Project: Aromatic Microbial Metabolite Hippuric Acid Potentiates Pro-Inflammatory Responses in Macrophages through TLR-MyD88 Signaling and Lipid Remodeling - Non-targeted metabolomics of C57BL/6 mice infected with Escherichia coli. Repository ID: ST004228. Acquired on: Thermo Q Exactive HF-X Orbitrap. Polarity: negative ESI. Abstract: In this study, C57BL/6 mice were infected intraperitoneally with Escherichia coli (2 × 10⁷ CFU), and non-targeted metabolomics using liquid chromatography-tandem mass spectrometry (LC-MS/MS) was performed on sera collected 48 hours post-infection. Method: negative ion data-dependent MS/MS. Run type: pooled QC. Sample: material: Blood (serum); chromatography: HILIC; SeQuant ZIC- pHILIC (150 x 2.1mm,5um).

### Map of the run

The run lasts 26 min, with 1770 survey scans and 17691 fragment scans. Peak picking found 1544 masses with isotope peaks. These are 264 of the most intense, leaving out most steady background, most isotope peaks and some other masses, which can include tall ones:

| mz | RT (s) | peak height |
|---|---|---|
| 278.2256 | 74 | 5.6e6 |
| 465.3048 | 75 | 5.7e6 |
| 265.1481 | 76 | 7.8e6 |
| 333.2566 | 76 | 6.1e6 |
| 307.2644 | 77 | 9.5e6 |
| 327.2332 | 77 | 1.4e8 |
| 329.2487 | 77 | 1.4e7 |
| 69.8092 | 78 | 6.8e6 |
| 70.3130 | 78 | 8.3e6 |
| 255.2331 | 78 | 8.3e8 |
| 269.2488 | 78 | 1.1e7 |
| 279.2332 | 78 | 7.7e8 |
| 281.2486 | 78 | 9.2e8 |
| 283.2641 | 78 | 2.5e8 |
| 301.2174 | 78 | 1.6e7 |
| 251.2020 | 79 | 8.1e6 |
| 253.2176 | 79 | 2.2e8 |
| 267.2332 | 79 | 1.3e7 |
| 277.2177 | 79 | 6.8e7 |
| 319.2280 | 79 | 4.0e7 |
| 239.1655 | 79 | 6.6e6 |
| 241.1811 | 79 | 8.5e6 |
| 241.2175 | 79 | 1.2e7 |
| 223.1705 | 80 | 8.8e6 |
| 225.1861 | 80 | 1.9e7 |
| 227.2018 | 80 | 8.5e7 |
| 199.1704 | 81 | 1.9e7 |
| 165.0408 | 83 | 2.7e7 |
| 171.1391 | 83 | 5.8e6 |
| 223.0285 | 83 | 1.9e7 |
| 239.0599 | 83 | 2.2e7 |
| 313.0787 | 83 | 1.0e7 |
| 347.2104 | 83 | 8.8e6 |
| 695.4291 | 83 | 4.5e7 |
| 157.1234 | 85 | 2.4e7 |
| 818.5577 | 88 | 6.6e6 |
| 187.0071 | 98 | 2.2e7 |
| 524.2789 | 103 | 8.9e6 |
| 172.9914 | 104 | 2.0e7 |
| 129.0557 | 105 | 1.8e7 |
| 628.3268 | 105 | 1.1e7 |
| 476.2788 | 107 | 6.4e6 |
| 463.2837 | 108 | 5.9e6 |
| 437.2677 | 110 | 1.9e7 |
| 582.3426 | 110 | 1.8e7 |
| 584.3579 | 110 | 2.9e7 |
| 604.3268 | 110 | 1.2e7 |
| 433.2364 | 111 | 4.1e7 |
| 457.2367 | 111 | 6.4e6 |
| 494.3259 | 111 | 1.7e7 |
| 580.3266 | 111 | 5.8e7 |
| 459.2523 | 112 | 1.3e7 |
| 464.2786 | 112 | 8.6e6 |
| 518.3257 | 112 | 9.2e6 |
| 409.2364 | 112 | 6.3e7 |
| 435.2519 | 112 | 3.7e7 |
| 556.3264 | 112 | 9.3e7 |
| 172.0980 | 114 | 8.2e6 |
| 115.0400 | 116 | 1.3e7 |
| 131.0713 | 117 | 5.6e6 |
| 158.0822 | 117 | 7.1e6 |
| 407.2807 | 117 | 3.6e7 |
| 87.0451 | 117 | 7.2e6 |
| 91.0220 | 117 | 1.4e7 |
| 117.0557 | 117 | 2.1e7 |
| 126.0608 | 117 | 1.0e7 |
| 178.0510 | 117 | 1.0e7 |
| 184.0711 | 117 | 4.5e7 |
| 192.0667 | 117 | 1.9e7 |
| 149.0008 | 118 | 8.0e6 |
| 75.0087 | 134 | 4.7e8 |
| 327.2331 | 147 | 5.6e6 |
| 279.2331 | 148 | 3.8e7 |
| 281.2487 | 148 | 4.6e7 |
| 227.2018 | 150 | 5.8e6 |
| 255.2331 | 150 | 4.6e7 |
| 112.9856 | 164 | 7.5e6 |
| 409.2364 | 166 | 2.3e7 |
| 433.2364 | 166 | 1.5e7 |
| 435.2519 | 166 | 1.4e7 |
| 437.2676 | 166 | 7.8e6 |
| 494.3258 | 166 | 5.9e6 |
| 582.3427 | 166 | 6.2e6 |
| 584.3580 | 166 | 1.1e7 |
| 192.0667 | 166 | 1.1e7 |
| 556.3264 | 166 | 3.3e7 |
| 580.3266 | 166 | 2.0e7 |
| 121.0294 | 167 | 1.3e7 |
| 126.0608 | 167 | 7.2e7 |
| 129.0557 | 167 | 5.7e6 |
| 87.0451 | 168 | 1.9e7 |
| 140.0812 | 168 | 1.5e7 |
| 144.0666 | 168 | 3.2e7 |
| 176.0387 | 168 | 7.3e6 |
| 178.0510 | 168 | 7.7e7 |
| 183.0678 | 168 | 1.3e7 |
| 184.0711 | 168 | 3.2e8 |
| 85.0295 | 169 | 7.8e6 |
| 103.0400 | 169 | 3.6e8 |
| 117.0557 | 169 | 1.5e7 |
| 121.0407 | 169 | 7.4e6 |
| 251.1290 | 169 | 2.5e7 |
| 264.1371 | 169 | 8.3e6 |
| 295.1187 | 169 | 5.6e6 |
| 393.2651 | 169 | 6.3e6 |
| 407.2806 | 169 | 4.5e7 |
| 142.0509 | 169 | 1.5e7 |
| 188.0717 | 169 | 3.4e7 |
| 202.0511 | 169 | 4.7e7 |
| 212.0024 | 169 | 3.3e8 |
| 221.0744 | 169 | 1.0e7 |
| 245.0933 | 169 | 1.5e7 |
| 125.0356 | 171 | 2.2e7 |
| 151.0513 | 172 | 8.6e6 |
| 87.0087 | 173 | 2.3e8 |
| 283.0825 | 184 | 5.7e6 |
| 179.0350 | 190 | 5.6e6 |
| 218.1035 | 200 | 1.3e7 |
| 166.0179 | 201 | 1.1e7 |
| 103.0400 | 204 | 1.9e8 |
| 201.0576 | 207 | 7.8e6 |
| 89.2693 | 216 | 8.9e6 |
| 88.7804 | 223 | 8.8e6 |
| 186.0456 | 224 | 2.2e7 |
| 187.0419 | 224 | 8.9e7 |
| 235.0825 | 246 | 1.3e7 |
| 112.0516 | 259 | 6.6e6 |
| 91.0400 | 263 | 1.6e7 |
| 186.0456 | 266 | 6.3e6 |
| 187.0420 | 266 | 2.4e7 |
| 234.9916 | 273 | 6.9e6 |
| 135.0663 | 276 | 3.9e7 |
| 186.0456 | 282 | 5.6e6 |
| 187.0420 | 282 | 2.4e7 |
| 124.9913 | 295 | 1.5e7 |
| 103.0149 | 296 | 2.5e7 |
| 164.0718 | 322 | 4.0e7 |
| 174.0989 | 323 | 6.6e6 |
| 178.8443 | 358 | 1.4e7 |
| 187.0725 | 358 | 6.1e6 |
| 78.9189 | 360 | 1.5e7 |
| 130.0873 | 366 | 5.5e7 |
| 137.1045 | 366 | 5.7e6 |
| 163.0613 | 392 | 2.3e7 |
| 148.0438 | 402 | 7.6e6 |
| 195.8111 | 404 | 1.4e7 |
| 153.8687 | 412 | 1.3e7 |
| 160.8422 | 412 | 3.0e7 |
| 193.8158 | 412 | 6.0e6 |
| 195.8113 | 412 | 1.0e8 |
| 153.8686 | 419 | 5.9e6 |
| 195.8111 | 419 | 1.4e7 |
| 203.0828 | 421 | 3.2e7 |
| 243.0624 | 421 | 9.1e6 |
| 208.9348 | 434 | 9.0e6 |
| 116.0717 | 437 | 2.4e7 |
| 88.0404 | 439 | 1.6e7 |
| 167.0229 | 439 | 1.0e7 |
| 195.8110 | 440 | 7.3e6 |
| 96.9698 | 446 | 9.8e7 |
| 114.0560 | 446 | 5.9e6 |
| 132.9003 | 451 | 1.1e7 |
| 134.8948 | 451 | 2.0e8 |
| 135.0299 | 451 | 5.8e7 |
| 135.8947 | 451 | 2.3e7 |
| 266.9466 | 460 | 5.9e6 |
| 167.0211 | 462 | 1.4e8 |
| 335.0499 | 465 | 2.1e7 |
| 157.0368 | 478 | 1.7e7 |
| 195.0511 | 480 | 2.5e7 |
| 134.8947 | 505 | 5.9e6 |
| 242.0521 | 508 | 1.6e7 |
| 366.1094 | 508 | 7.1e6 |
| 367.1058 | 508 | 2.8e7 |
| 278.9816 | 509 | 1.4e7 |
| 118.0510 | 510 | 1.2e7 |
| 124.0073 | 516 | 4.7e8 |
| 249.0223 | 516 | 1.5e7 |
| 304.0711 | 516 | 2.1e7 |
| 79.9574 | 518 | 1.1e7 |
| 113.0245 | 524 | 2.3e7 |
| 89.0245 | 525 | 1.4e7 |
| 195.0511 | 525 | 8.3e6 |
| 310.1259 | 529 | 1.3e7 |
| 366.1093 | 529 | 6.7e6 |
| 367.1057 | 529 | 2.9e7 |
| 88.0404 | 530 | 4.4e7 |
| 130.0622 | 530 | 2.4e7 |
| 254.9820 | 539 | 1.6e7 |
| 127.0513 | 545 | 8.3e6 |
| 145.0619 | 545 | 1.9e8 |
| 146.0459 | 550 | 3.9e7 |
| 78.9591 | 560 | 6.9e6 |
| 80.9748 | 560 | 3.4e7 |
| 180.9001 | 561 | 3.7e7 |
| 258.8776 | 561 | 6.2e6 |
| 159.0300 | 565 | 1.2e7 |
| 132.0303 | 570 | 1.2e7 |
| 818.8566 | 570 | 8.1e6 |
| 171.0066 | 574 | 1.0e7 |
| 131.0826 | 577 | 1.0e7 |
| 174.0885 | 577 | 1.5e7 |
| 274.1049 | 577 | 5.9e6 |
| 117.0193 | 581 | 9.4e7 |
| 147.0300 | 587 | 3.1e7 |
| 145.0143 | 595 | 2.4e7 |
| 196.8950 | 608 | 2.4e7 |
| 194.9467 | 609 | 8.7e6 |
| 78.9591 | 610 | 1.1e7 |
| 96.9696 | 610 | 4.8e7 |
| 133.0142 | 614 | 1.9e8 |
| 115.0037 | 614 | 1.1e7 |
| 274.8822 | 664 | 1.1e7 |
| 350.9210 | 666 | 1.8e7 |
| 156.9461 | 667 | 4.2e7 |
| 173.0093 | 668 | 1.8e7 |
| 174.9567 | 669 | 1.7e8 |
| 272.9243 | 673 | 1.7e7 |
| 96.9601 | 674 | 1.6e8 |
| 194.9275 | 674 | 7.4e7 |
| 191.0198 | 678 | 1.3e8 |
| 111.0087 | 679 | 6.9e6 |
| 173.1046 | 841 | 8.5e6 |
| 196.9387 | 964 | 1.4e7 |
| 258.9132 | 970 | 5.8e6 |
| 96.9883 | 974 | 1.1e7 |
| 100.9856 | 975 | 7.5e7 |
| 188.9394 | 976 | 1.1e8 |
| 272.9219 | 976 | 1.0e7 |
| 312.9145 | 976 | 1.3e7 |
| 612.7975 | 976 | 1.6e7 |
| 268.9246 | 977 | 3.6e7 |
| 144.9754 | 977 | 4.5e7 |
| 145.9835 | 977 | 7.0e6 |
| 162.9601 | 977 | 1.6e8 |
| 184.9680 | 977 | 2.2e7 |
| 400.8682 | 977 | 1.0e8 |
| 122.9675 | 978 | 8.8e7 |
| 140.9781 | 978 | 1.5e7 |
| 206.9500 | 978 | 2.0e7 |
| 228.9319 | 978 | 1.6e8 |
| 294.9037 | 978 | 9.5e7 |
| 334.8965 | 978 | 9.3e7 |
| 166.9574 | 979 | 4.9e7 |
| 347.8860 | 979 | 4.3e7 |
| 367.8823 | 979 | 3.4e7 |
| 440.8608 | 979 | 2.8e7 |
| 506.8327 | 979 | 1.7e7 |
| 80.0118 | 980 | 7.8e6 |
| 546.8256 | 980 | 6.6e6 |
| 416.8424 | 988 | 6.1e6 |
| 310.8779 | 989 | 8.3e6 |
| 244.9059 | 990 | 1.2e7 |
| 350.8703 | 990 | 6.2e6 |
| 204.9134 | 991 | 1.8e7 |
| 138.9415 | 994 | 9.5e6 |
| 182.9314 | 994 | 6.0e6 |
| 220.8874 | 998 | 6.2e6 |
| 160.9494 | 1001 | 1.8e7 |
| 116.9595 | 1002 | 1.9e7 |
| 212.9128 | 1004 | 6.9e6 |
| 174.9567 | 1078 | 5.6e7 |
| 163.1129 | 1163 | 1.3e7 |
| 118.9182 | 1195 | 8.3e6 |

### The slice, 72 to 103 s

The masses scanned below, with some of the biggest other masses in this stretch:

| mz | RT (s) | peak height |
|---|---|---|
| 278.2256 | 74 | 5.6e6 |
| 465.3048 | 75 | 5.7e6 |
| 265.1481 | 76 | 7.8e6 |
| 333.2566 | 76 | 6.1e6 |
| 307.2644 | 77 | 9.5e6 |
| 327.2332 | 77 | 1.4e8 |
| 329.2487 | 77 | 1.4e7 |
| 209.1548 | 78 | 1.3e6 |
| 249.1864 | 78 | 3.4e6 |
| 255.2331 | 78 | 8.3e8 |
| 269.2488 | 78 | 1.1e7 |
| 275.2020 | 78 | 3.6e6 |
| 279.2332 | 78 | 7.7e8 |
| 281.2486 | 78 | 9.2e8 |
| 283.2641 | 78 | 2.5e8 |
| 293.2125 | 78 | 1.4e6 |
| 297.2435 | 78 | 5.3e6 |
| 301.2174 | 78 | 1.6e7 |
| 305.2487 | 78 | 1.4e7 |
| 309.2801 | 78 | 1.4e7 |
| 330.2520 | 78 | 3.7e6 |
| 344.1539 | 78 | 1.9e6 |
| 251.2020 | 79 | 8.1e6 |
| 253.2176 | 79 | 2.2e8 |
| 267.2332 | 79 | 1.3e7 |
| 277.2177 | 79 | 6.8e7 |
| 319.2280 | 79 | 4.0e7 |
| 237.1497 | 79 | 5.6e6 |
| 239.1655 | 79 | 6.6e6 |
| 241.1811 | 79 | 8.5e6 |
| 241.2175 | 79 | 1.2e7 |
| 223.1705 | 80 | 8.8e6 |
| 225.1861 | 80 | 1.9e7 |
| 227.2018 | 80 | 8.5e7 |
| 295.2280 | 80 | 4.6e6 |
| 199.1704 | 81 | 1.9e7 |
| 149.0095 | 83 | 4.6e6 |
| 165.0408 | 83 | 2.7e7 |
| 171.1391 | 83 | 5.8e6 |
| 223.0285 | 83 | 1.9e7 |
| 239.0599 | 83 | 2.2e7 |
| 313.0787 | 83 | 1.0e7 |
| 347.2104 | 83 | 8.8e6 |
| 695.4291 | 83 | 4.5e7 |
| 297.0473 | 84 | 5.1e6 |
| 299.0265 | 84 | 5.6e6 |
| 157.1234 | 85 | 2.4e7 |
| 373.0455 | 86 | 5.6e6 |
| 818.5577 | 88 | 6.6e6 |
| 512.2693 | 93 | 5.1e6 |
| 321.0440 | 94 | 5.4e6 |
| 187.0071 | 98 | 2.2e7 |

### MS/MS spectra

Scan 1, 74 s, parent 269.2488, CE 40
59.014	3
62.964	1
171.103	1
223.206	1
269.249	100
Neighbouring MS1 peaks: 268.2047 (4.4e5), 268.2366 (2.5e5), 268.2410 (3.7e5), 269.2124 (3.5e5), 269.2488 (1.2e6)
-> C17H33O2-; most likely C17H34O2 as [M-H]-. No structure assigned.
Assigned peaks: 269.249: C17H33O2- (precursor); 223.206: C15H27O-; 59.014: C2H3O2-

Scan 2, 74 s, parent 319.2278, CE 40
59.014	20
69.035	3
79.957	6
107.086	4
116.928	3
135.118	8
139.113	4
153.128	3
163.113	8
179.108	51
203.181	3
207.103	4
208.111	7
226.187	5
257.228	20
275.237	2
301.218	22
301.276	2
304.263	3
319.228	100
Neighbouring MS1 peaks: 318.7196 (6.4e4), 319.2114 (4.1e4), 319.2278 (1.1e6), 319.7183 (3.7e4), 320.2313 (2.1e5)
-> FA 20:4;O, C20H32O3, [M-H]- (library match). Only the carbons, unsaturation and extra oxygens of the chain are known.
Assigned peaks: 319.228: C20H31O3- (precursor); 301.218: C20H29O2-; 257.228: C19H29-; 208.111: C12H16O3-•; 207.103: C12H15O3-; 203.181: C15H23-; 179.108: C11H15O2-; 163.113: C11H15O-; 153.128: C10H17O-; 139.113: C9H15O-; 135.118: C10H15-; 107.086: C8H11-; 69.035: C4H5O-; 59.014: C2H3O2-

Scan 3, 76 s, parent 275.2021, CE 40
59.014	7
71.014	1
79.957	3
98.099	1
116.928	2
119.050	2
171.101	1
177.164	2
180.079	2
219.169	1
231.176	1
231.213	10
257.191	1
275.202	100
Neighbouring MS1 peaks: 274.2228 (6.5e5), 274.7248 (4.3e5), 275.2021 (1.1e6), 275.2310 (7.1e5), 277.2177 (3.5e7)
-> A weak lead: FA 18:4, C18H28O2, [M-H]-. The spectrum may be mixed.
Assigned peaks: 275.202: C18H27O2- (precursor); 257.191: C18H25O-; 231.213: C17H27-; 231.176: C16H23O-; 119.050: C8H7O-; 71.014: C3H3O2-; 59.014: C2H3O2-

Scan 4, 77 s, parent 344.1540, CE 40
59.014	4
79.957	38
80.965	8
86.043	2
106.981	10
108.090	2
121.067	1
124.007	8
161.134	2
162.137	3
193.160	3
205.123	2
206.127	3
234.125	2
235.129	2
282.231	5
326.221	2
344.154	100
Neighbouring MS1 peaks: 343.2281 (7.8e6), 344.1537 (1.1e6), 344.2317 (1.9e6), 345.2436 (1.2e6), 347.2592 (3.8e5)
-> Ion formula probably C16H26NO5S-. The spectrum may be mixed.
Assigned peaks: 344.154: C16H26NO5S- (precursor); 205.123: C13H17O2-; 193.160: C13H21O-; 161.134: C12H17-; 124.007: C2H6NO3S-; 106.981: C2H3O3S-; 80.965: HO3S-; 59.014: C2H3O2-

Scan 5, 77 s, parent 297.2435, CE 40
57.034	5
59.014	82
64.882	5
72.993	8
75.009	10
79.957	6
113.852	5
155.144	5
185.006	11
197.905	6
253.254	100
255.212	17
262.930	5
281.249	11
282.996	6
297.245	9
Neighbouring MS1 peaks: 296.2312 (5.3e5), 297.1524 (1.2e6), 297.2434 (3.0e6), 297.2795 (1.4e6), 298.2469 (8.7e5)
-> Ion formula probably C18H33O3-.
Assigned peaks: 297.245: C18H33O3- (precursor); 253.254: C17H33O-; 155.144: C10H19O-; 75.009: C2H3O3-; 72.993: C2HO3-; 59.014: C2H3O2-; 57.034: C3H5O-

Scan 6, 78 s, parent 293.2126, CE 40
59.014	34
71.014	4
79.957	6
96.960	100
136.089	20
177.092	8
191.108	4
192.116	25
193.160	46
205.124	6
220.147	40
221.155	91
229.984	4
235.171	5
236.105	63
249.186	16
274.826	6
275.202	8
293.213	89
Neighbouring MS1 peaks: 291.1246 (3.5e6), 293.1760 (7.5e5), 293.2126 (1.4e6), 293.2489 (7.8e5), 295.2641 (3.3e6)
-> Ion formula probably C18H29O3-. Another ion of the same compound would help confirm this. The spectrum may be mixed.
Assigned peaks: 293.213: C18H29O3- (precursor); 275.202: C18H27O2-; 249.186: C16H25O2-; 235.171: C15H23O2-; 221.155: C14H21O2-; 220.147: C14H20O2-•; 205.124: C13H17O2-; 193.160: C13H21O-; 192.116: C12H16O2-•; 177.092: C11H13O2-; 136.089: C9H12O-•; 59.014: C2H3O2-

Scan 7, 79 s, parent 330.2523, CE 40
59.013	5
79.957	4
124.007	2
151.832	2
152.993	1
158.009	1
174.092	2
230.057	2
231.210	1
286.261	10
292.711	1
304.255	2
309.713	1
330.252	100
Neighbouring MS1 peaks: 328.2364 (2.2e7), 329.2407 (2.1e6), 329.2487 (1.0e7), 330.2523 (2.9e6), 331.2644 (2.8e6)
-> Losses from the precursor: CO2 to 286.261.

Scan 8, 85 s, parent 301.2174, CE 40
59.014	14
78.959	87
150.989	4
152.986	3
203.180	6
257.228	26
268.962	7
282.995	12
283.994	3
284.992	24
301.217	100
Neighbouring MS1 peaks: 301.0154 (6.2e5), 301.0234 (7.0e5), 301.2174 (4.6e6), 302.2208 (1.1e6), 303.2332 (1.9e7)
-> Elutes with scan 2, and the two masses fit one molecule, C20H32O3, as [M-H]- there and [M-H-H2O]- here. The ion is then C20H29O2-.

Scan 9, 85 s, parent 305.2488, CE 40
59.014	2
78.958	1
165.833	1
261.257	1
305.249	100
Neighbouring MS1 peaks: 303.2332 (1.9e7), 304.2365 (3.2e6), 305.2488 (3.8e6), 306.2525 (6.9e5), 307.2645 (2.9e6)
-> A weak lead: FA 20:3, C20H34O2, [M-H]-.
Assigned peaks: 305.249: C20H33O2- (precursor); 59.014: C2H3O2-

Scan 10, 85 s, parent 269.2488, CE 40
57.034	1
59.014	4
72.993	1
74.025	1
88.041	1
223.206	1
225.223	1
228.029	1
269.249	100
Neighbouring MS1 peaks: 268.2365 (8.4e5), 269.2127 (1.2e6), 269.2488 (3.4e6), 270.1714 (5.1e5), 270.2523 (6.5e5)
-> C17H33O2-; most likely C17H34O2 as [M-H]-. No structure assigned.
Assigned peaks: 269.249: C17H33O2- (precursor); 225.223: C15H29O-; 223.206: C15H27O-; 59.014: C2H3O2-; 57.034: C3H5O-

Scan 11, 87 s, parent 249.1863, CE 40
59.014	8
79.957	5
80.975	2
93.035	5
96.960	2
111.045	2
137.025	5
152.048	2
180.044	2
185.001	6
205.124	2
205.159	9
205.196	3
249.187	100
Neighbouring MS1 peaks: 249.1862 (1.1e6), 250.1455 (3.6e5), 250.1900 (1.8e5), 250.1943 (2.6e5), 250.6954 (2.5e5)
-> C16H25O2-; most likely C16H26O2 as [M-H]-. No structure assigned.
Assigned peaks: 249.187: C16H25O2- (precursor); 205.196: C15H25-; 205.159: C14H21O-; 111.045: C6H7O2-; 93.035: C6H5O-; 59.014: C2H3O2-

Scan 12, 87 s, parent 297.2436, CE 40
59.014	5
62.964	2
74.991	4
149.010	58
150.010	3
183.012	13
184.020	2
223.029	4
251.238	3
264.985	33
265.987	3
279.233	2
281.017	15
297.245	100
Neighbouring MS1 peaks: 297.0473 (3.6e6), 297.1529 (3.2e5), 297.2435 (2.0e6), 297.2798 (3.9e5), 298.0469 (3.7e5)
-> Composition C18H33O3-; not identified further. The spectrum may be mixed.

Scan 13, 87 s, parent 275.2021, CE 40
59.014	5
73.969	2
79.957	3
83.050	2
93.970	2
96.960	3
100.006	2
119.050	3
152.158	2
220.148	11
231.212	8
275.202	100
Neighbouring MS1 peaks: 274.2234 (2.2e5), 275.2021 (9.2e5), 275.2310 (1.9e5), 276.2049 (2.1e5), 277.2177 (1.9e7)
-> Ion formula probably C18H27O2-.

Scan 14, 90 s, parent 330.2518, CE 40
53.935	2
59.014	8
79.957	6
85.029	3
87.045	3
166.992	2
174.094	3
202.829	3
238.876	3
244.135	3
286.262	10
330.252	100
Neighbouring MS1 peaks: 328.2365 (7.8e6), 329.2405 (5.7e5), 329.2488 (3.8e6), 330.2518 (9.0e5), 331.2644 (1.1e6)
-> Composition C22H33O2-; not identified further. What was isolated is the M+1 isotope of that ion.

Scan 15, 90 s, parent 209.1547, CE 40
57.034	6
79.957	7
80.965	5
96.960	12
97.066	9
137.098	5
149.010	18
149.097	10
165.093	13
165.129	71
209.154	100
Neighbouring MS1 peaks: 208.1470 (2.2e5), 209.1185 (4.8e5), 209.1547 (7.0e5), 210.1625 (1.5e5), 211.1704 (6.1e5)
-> Composition C13H21O2-; not identified further.
Assigned peaks: 209.154: C13H21O2- (precursor); 165.129: C11H17O-; 165.093: C10H13O2-; 149.097: C10H13O-; 137.098: C9H13O-; 97.066: C6H9O-; 57.034: C3H5O-

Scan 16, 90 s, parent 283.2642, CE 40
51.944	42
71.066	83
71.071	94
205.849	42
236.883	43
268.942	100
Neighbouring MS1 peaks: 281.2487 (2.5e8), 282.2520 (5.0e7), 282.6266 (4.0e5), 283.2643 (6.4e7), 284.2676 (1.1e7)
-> Ion formula probably C18H35O2-. Some main peaks are unassigned, so the spectrum may be mixed.

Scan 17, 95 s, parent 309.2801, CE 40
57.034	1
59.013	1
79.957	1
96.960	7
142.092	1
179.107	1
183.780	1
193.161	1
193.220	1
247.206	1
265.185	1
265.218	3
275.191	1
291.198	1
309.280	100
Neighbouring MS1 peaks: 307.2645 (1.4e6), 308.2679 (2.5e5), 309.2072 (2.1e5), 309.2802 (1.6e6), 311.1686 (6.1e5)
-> Composition C20H37O2-; not identified further.

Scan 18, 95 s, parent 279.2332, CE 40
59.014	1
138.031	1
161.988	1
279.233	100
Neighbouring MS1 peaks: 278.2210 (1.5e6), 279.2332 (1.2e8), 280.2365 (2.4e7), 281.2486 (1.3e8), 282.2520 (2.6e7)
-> Ion formula probably C18H31O2-.

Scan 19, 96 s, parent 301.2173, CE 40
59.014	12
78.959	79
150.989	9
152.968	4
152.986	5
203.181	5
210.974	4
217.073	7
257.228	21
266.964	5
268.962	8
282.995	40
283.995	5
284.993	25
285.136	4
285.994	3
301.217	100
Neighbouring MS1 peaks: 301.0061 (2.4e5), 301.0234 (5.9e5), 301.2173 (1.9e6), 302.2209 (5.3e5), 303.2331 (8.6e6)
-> This mass peaks at the same time as that of scan 2, and together they fit one molecule, C20H32O3, as [M-H]- there and [M-H-H2O]- here. The ion is then C20H29O2-.

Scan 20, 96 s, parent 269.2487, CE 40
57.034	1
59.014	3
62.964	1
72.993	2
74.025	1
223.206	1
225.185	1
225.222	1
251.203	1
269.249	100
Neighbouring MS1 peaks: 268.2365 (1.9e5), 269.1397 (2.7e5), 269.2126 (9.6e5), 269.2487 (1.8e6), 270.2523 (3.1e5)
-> C17H33O2-; most likely C17H34O2 as [M-H]-. No structure assigned.
Assigned peaks: 269.249: C17H33O2- (precursor); 225.222: C15H29O-; 225.185: C14H25O2-; 223.206: C15H27O-; 59.014: C2H3O2-; 57.034: C3H5O-

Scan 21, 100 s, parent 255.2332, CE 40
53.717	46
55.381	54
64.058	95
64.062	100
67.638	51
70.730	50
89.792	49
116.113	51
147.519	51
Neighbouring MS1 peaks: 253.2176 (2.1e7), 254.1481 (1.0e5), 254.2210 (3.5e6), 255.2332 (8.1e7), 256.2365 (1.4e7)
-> Ion formula probably C16H31O2-. Possibly formed in the source. Some main peaks are unassigned, so the spectrum may be mixed.

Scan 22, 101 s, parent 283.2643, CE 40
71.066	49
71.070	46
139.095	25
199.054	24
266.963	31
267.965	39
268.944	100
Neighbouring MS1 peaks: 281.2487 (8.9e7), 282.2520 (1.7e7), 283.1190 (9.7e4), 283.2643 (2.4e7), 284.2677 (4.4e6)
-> Ion formula probably C18H35O2-. Possibly formed in the source. Some main peaks are unassigned, so the spectrum may be mixed.

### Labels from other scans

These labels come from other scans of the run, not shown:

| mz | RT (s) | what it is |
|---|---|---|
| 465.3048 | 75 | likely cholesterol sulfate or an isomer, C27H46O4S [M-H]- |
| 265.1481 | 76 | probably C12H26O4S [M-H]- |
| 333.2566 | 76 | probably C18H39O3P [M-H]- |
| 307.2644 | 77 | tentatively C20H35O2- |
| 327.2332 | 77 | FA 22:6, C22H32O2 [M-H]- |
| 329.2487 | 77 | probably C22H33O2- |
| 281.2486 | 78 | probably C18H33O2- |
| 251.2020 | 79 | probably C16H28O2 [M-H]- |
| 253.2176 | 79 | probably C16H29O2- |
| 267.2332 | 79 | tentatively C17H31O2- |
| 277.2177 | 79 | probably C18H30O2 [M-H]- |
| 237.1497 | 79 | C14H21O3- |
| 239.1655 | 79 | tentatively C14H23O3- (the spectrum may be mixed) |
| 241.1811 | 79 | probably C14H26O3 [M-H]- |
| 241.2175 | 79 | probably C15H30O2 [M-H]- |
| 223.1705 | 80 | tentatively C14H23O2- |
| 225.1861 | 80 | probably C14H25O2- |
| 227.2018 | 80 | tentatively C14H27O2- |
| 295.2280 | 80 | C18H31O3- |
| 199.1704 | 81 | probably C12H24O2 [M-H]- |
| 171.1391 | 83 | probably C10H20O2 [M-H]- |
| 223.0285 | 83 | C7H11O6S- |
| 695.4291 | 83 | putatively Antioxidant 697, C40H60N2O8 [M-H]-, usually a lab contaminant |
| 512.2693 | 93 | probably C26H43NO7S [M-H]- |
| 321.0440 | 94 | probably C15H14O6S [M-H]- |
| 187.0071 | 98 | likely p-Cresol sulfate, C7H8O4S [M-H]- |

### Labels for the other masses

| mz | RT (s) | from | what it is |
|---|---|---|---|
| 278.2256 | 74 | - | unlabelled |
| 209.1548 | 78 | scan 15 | C13H21O2- |
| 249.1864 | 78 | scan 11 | probably C16H26O2 [M-H]- |
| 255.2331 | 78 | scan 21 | tentatively C16H31O2- (the spectrum may be mixed) |
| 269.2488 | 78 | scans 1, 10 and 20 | probably C17H34O2 [M-H]- |
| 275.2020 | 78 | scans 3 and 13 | tentatively FA 18:4, C18H28O2 [M-H]- (the spectrum may be mixed) |
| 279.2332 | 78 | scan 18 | tentatively C18H31O2- |
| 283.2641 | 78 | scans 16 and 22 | tentatively C18H35O2- (the spectrum may be mixed) |
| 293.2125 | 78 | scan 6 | tentatively C18H29O3- (the spectrum may be mixed) |
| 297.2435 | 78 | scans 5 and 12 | tentatively C18H33O3- |
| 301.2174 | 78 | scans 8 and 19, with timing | probably [M-H-H2O]- of the molecule that gives 319.2280 (putatively FA 20:4;O) |
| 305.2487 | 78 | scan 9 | tentatively FA 20:3, C20H34O2 [M-H]- |
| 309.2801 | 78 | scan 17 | probably C20H37O2- |
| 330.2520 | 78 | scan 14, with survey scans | probably an isotope peak of 329.2487 |
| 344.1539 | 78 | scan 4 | tentatively C16H26NO5S- (the spectrum may be mixed) |
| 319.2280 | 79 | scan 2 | putatively FA 20:4;O, C20H32O3 [M-H]- |
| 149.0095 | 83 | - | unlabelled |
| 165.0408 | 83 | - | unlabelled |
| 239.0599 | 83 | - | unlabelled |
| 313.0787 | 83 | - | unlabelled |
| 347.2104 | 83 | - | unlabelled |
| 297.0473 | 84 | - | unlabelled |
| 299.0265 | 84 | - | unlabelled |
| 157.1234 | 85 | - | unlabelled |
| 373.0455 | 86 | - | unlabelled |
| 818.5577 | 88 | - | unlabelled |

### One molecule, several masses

- At 79 s, 2 masses probably come from one molecule, putatively FA 20:4;O (C20H32O3): 319.2280 [M-H]- and 301.2174 [M-H-H2O]-.